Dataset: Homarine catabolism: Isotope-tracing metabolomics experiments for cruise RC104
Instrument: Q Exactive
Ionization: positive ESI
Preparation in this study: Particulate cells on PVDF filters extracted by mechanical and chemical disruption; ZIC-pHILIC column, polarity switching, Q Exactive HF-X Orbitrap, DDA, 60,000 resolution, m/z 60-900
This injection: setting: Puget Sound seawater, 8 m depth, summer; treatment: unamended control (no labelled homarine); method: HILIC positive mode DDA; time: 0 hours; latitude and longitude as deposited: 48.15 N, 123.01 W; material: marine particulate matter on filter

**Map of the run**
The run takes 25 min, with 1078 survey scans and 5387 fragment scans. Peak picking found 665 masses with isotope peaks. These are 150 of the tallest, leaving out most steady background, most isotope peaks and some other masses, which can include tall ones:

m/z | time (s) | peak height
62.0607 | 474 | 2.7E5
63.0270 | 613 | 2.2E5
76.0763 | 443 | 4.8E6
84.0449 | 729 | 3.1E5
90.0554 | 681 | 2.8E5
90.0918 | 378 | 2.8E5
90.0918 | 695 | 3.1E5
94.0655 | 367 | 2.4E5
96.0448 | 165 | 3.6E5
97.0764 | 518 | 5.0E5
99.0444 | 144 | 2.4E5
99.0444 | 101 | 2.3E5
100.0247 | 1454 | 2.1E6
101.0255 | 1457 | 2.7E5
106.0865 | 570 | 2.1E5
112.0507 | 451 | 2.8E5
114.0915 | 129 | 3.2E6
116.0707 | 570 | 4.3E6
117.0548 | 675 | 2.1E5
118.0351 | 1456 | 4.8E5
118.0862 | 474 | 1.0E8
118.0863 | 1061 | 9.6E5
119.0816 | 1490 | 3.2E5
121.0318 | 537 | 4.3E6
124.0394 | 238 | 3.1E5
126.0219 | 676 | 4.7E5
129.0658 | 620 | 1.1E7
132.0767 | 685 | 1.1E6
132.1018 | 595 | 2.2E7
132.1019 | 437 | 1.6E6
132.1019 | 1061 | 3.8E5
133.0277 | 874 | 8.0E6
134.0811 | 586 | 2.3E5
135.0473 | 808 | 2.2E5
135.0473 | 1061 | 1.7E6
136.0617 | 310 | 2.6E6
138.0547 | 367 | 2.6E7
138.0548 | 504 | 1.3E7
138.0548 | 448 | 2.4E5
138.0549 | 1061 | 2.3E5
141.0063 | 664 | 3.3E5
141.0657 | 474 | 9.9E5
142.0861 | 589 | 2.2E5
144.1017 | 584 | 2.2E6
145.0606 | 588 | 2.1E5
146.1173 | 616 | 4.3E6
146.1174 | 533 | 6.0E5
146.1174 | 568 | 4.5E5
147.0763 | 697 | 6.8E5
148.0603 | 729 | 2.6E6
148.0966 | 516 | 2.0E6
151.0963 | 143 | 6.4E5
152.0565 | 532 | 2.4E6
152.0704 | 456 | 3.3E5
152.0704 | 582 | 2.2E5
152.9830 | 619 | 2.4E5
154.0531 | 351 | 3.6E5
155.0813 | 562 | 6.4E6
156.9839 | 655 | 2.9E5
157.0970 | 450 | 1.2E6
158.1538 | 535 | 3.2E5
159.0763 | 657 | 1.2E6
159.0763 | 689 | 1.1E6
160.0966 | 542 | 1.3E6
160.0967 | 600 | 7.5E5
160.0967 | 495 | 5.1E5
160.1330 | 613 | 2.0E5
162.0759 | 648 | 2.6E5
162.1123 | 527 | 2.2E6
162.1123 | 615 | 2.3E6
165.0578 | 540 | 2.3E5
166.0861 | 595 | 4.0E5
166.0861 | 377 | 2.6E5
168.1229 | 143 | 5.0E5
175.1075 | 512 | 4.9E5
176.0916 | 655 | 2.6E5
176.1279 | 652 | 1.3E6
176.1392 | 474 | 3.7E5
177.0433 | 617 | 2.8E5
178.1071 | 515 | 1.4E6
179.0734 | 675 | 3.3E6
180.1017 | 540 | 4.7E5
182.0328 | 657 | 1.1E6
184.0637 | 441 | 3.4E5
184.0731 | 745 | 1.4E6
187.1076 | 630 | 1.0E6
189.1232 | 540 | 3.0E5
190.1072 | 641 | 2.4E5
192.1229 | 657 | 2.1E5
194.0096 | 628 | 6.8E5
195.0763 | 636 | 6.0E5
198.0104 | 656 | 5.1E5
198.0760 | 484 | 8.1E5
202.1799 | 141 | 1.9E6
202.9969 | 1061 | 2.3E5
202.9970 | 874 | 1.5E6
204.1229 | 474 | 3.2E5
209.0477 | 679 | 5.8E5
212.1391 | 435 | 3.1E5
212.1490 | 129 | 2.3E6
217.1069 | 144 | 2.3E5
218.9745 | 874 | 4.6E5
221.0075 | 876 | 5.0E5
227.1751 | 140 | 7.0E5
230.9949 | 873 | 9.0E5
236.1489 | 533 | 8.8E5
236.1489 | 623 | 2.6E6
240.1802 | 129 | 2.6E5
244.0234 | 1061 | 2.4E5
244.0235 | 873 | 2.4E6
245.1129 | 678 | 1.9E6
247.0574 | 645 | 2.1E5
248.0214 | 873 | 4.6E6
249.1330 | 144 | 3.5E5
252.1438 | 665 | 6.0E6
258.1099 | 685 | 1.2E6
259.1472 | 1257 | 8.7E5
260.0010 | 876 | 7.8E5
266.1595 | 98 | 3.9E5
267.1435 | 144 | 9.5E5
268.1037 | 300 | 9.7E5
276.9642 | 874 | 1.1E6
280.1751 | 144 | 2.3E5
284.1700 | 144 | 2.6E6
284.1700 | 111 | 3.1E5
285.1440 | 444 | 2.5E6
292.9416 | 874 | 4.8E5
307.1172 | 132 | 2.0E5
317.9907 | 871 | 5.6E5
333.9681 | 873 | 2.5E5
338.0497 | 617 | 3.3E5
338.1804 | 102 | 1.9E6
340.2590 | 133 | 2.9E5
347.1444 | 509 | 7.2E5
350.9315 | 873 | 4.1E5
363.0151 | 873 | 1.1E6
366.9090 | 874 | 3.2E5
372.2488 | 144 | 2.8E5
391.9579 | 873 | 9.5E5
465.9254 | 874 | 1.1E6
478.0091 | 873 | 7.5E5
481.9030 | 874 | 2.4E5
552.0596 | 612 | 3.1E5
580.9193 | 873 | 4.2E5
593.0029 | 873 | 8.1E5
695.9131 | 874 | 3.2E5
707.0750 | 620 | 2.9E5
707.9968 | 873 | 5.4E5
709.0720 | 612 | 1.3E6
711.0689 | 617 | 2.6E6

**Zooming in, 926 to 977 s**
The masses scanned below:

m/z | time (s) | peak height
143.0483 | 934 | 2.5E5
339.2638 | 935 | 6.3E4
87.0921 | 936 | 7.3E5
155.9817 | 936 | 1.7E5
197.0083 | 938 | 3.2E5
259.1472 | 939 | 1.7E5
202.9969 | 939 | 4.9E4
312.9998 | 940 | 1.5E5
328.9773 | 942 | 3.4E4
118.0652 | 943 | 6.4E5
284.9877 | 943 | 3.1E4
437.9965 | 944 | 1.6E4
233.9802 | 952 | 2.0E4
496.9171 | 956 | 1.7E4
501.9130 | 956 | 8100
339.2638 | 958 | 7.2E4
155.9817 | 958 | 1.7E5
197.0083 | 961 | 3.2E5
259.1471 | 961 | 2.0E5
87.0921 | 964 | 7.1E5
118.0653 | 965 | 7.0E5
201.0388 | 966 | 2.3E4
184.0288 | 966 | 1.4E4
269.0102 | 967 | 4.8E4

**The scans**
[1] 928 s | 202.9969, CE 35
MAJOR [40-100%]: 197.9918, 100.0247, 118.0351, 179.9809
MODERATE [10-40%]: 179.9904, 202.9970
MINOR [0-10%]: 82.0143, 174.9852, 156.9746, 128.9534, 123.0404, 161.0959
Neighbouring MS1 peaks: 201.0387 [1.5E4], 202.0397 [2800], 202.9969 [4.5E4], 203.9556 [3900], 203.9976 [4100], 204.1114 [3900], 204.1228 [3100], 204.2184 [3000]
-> Reads as magnesium adduct ion (MgC4H7N2O4S+). Estimated probability 0.50.

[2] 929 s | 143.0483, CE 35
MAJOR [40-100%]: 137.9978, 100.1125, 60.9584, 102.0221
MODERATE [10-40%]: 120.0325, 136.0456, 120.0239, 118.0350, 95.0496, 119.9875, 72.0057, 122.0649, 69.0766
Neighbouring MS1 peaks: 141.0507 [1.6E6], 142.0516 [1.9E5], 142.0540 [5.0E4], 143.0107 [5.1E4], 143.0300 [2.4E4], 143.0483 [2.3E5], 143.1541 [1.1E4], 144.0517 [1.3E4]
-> By mass alone: 95.0496 C6H7O+. No confident formula. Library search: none.

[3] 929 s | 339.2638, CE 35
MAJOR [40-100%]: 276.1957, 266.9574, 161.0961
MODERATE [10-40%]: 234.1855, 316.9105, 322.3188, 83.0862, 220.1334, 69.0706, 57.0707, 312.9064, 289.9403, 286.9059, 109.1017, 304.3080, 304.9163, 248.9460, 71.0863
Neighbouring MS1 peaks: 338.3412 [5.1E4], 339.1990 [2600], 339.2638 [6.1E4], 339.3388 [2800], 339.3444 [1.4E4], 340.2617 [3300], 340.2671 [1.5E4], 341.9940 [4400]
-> Tentative composition C19H35N2O3+. Estimated probability 0.56.
Annotated peaks: 57.0707: C4H9+; 69.0706: C5H9+; 71.0863: C5H11+; 83.0862: C6H11+; 109.1017: C8H13+; 161.0961: C11H13O+; 234.1855: C15H24NO+; 276.1957: C17H26NO2+

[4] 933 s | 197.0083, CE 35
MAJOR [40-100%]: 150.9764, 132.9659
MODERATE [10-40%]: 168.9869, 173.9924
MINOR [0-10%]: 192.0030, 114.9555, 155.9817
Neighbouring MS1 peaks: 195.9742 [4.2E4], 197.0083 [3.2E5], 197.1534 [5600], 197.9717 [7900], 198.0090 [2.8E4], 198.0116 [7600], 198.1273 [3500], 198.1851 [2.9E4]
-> Likely inorganic or metal-containing ion. Estimated probability 0.80.

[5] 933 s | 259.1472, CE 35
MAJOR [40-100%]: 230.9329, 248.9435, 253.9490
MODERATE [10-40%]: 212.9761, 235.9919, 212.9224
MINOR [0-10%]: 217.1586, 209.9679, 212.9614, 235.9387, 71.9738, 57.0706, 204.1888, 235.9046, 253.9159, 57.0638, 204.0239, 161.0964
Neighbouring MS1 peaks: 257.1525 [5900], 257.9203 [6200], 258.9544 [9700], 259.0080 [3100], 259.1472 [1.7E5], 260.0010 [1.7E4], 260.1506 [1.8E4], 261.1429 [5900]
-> Likely inorganic or metal-containing ion. Estimated probability 0.80.

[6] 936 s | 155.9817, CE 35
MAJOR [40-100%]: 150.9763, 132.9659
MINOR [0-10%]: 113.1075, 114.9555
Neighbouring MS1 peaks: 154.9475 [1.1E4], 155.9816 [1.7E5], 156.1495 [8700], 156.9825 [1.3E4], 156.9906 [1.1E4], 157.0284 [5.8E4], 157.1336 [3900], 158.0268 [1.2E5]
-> Likely inorganic or metal-containing ion. Estimated probability 0.80.

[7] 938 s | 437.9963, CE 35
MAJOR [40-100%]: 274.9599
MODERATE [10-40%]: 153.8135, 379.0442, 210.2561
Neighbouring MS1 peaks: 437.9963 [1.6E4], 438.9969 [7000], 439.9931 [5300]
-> Likely inorganic or metal-containing ion. Estimated probability 0.65.

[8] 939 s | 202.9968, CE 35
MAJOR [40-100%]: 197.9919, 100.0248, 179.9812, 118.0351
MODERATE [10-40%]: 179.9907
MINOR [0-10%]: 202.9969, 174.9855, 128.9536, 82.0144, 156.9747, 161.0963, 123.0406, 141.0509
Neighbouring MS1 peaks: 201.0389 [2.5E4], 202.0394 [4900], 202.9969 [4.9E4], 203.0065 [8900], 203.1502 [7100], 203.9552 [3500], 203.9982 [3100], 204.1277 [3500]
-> Reads as magnesium adduct ion (MgC4H7N2O4S+). Estimated probability 0.50.

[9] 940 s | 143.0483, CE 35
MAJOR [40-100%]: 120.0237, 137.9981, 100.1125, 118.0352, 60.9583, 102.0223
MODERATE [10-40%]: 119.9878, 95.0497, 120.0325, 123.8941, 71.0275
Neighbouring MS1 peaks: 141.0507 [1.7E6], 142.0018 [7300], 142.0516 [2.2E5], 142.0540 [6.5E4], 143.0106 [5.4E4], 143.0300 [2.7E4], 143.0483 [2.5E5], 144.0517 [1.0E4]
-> By mass alone: 95.0497 C6H7O+. No confident formula. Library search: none.

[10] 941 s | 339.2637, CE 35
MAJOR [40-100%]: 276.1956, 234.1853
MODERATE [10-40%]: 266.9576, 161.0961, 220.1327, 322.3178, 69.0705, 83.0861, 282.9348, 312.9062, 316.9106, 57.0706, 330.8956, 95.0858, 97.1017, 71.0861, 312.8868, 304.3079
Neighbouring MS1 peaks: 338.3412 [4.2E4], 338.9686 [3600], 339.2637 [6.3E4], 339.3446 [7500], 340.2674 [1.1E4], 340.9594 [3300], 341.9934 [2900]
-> Tentative composition C19H35N2O3+.

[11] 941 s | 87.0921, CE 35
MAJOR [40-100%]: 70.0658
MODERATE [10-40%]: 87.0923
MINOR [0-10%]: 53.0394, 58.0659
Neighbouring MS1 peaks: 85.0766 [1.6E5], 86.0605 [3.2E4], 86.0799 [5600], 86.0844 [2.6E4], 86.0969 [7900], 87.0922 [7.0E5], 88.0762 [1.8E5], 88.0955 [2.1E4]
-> Ion C4H11N2+, likely [M+H]+ of C4H10N2; structure open. Estimated probability 0.87.
Annotated peaks: 70.0658: C4H8N+ (loss of NH3); 87.0923: C4H11N2+ (precursor)

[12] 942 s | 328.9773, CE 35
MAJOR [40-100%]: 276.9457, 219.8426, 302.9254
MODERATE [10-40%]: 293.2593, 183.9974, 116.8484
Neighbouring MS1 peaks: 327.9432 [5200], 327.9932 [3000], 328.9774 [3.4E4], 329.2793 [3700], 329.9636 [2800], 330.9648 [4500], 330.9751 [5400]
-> Likely inorganic or metal-containing ion. Estimated probability 0.65.

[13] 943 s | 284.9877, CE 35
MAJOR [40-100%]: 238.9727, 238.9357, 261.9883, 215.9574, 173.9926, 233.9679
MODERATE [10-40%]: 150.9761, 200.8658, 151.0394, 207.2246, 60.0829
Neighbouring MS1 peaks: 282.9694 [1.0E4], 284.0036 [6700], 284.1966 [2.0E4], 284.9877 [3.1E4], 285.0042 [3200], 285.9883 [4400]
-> Likely inorganic or metal-containing ion. Estimated probability 0.80.

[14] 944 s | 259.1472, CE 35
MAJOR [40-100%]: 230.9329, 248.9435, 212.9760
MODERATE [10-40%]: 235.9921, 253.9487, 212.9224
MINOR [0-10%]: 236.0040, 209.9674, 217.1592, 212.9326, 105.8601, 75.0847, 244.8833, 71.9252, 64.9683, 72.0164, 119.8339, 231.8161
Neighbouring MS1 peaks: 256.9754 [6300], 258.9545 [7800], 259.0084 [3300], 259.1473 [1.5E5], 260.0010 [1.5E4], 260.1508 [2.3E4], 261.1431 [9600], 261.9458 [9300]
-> Likely inorganic or metal-containing ion. Estimated probability 0.80.

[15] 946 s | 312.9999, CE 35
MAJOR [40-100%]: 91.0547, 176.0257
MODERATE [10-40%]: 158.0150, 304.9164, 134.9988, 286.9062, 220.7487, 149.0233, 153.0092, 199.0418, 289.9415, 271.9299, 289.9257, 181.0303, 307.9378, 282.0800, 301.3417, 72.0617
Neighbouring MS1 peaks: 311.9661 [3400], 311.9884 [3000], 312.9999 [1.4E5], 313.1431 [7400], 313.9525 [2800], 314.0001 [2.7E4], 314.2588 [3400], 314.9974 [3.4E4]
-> By mass alone: 149.0233 C8H5O3+, 91.0547 C7H7+. Possible markers: 149.0233 (phthalate), 91.0547 (benzyl or tropylium). No confident formula. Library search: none.

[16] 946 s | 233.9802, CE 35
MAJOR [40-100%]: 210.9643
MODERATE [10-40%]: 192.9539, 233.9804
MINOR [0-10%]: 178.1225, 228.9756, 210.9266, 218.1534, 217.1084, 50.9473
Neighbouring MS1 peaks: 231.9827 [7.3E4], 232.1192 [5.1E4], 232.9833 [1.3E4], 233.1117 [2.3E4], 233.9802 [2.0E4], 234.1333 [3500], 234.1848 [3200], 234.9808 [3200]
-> Likely inorganic or metal-containing ion. Estimated probability 0.80.

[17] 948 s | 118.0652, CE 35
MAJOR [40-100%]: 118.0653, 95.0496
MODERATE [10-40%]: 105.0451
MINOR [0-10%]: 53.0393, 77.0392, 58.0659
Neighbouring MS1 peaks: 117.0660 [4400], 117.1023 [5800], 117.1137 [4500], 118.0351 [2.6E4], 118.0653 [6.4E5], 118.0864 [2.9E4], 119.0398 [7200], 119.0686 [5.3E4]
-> Tentative composition C8H8N+.

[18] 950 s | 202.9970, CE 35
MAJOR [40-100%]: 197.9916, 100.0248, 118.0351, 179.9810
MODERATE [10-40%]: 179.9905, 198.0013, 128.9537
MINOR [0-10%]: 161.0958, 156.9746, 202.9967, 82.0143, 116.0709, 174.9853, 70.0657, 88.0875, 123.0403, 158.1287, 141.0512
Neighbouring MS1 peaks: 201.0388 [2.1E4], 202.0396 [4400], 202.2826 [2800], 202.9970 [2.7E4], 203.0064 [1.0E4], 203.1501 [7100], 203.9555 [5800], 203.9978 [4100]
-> No confident formula. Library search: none.

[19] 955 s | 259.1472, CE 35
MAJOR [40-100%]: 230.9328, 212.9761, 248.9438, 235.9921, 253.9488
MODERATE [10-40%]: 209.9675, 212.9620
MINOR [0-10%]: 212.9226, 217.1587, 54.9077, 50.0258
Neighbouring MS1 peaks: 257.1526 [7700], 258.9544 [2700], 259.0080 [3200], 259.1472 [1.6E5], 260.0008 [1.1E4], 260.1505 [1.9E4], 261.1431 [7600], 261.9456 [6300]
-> Likely inorganic or metal-containing ion. Estimated probability 0.80.

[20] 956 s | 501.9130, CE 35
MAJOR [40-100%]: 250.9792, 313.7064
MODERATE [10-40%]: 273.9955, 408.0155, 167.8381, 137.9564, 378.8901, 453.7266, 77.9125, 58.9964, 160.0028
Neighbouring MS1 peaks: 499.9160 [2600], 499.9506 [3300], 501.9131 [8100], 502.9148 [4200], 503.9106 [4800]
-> Likely inorganic or metal-containing ion. Estimated probability 0.65.

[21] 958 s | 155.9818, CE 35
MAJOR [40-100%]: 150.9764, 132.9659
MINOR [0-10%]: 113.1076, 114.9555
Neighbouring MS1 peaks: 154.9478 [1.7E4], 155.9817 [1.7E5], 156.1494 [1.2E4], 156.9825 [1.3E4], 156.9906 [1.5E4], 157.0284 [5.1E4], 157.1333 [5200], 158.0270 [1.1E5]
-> Likely inorganic or metal-containing ion. Estimated probability 0.80.

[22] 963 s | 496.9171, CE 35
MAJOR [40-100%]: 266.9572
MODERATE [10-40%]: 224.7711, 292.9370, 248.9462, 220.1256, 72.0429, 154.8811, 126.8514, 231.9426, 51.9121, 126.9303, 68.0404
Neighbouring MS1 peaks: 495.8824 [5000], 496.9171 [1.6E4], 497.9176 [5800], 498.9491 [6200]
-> Likely inorganic or metal-containing ion. Estimated probability 0.65.

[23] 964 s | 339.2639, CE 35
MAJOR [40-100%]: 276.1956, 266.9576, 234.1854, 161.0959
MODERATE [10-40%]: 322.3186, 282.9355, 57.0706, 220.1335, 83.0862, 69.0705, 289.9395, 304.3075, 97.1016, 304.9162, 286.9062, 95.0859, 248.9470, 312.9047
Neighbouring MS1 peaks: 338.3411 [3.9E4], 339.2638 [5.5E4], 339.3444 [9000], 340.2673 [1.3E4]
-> By mass alone: 97.1016 C7H13+, 95.0859 C7H11+, 83.0862 C6H11+, 69.0705 C5H9+. No confident formula. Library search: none.

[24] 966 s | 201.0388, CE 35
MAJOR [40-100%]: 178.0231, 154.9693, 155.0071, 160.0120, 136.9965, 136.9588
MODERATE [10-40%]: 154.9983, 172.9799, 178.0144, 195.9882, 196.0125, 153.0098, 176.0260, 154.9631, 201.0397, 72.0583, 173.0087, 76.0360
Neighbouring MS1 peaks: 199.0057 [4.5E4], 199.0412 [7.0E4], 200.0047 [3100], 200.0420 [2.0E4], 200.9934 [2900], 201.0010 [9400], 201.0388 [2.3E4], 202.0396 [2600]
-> Losses from the precursor: C2H4 to 173.0087, C2H6O to 154.9983. By mass alone: 173.0087 C6H5O6+. No confident formula. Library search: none.

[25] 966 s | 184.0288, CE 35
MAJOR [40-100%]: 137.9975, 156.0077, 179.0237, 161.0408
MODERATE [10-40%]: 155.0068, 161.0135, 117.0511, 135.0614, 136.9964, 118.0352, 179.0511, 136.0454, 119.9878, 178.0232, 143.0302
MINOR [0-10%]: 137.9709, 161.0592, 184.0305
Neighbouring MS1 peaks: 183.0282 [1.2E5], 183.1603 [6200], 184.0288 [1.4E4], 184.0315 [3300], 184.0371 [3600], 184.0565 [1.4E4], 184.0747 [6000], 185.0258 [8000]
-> Reads as iron adduct ion (FeC6H12N2O+). Estimated probability 0.80. The spectrum may be mixed.

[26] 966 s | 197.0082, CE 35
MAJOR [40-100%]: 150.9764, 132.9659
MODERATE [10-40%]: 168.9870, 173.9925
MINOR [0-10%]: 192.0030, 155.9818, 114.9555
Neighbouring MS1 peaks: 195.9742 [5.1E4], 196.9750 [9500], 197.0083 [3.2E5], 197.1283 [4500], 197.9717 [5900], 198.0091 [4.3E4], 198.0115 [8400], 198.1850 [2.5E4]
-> Likely inorganic or metal-containing ion. Estimated probability 0.80.

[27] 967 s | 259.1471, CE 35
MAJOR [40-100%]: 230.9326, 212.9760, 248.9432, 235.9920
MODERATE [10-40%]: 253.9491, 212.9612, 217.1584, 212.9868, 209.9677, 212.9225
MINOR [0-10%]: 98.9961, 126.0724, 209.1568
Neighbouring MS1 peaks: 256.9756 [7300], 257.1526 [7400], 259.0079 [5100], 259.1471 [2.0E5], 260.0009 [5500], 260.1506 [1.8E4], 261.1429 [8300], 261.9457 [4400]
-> Likely inorganic or metal-containing ion. Estimated probability 0.80.

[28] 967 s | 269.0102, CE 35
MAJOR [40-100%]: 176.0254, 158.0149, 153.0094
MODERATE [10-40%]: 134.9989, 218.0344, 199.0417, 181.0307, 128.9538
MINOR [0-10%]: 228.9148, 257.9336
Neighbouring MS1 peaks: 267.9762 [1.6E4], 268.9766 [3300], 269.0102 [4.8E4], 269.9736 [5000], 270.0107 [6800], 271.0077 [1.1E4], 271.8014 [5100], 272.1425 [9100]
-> Likely metal adduct ion. Estimated probability 0.51.

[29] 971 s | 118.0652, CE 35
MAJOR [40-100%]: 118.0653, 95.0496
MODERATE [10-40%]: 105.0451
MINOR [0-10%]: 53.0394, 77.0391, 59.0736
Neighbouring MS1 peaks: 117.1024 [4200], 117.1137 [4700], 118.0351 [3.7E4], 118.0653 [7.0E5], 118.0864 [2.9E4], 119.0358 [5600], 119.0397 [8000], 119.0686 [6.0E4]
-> Tentative composition C8H8N+.

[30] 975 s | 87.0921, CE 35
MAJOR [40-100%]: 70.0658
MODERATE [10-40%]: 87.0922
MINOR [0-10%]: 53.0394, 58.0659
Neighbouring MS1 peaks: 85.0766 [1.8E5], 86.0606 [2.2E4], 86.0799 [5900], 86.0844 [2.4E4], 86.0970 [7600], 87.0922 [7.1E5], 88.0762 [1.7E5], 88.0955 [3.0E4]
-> Ion C4H11N2+, likely [M+H]+ of C4H10N2; structure open. Estimated probability 0.85.
Candidates for C4H10N2 [M+H]+, with the chance of each: 2-methylprop-1-ene-1,1-diamine, CC(C)=C(N)N (11%); 1-imino-2-methylpropan-2-amine, CC(C)(N)C=N (4%); but-3-ene-1,1-diamine, C=CCC(N)N (4%); 2-(methylideneamino)propan-2-amine, C=NC(C)(C)N (4%); pyrrolidin-3-amine, NC1CCNC1 (3%); other (74%)
Annotated peaks: 70.0658: C4H8N+ (loss of NH3); 87.0922: C4H11N2+ (precursor)

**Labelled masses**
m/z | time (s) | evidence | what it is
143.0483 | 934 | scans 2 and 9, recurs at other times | unlabelled (perhaps background, or a peak's tail)
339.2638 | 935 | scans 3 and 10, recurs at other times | tentatively C19H35N2O3+ (perhaps background, or a peak's tail)
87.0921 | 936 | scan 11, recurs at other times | probably C4H10N2 [M+H]+ (perhaps background, or a peak's tail)
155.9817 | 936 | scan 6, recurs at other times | probably an inorganic or metal-containing ion (perhaps background, or a peak's tail)
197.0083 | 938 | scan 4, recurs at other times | probably an inorganic or metal-containing ion (perhaps background, or a peak's tail)
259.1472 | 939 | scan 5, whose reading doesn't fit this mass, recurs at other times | unlabelled (perhaps background, or a peak's tail)
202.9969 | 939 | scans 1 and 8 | probably a magnesium adduct ion
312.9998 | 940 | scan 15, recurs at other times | unlabelled (perhaps background, or a peak's tail)
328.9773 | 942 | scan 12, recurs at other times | probably an inorganic or metal-containing ion (perhaps background, or a peak's tail)
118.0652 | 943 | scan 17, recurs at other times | tentatively C8H8N+ (perhaps background, or a peak's tail)
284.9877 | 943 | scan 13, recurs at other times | probably an inorganic or metal-containing ion (perhaps background, or a peak's tail)
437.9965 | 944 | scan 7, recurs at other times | probably an inorganic or metal-containing ion (perhaps background, or a peak's tail)
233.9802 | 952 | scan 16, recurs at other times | probably an inorganic or metal-containing ion (perhaps background, or a peak's tail)
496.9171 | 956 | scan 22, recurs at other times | probably an inorganic or metal-containing ion (perhaps background, or a peak's tail)
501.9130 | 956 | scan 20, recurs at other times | probably an inorganic or metal-containing ion (perhaps background, or a peak's tail)
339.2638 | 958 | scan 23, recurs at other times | unlabelled (perhaps background, or a peak's tail)
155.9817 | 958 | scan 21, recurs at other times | probably an inorganic or metal-containing ion (perhaps background, or a peak's tail)
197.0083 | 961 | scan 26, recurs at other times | probably an inorganic or metal-containing ion (perhaps background, or a peak's tail)
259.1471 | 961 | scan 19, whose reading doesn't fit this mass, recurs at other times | unlabelled (perhaps background, or a peak's tail)
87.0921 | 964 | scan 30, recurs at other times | probably C4H10N2 [M+H]+ (perhaps background, or a peak's tail)
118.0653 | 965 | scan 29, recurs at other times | tentatively C8H8N+ (perhaps background, or a peak's tail)
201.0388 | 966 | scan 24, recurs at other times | unlabelled (perhaps background, or a peak's tail)
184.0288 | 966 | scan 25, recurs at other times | probably an iron adduct ion (perhaps background, or a peak's tail)
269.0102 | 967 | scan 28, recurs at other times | probably a metal adduct ion (perhaps background, or a peak's tail)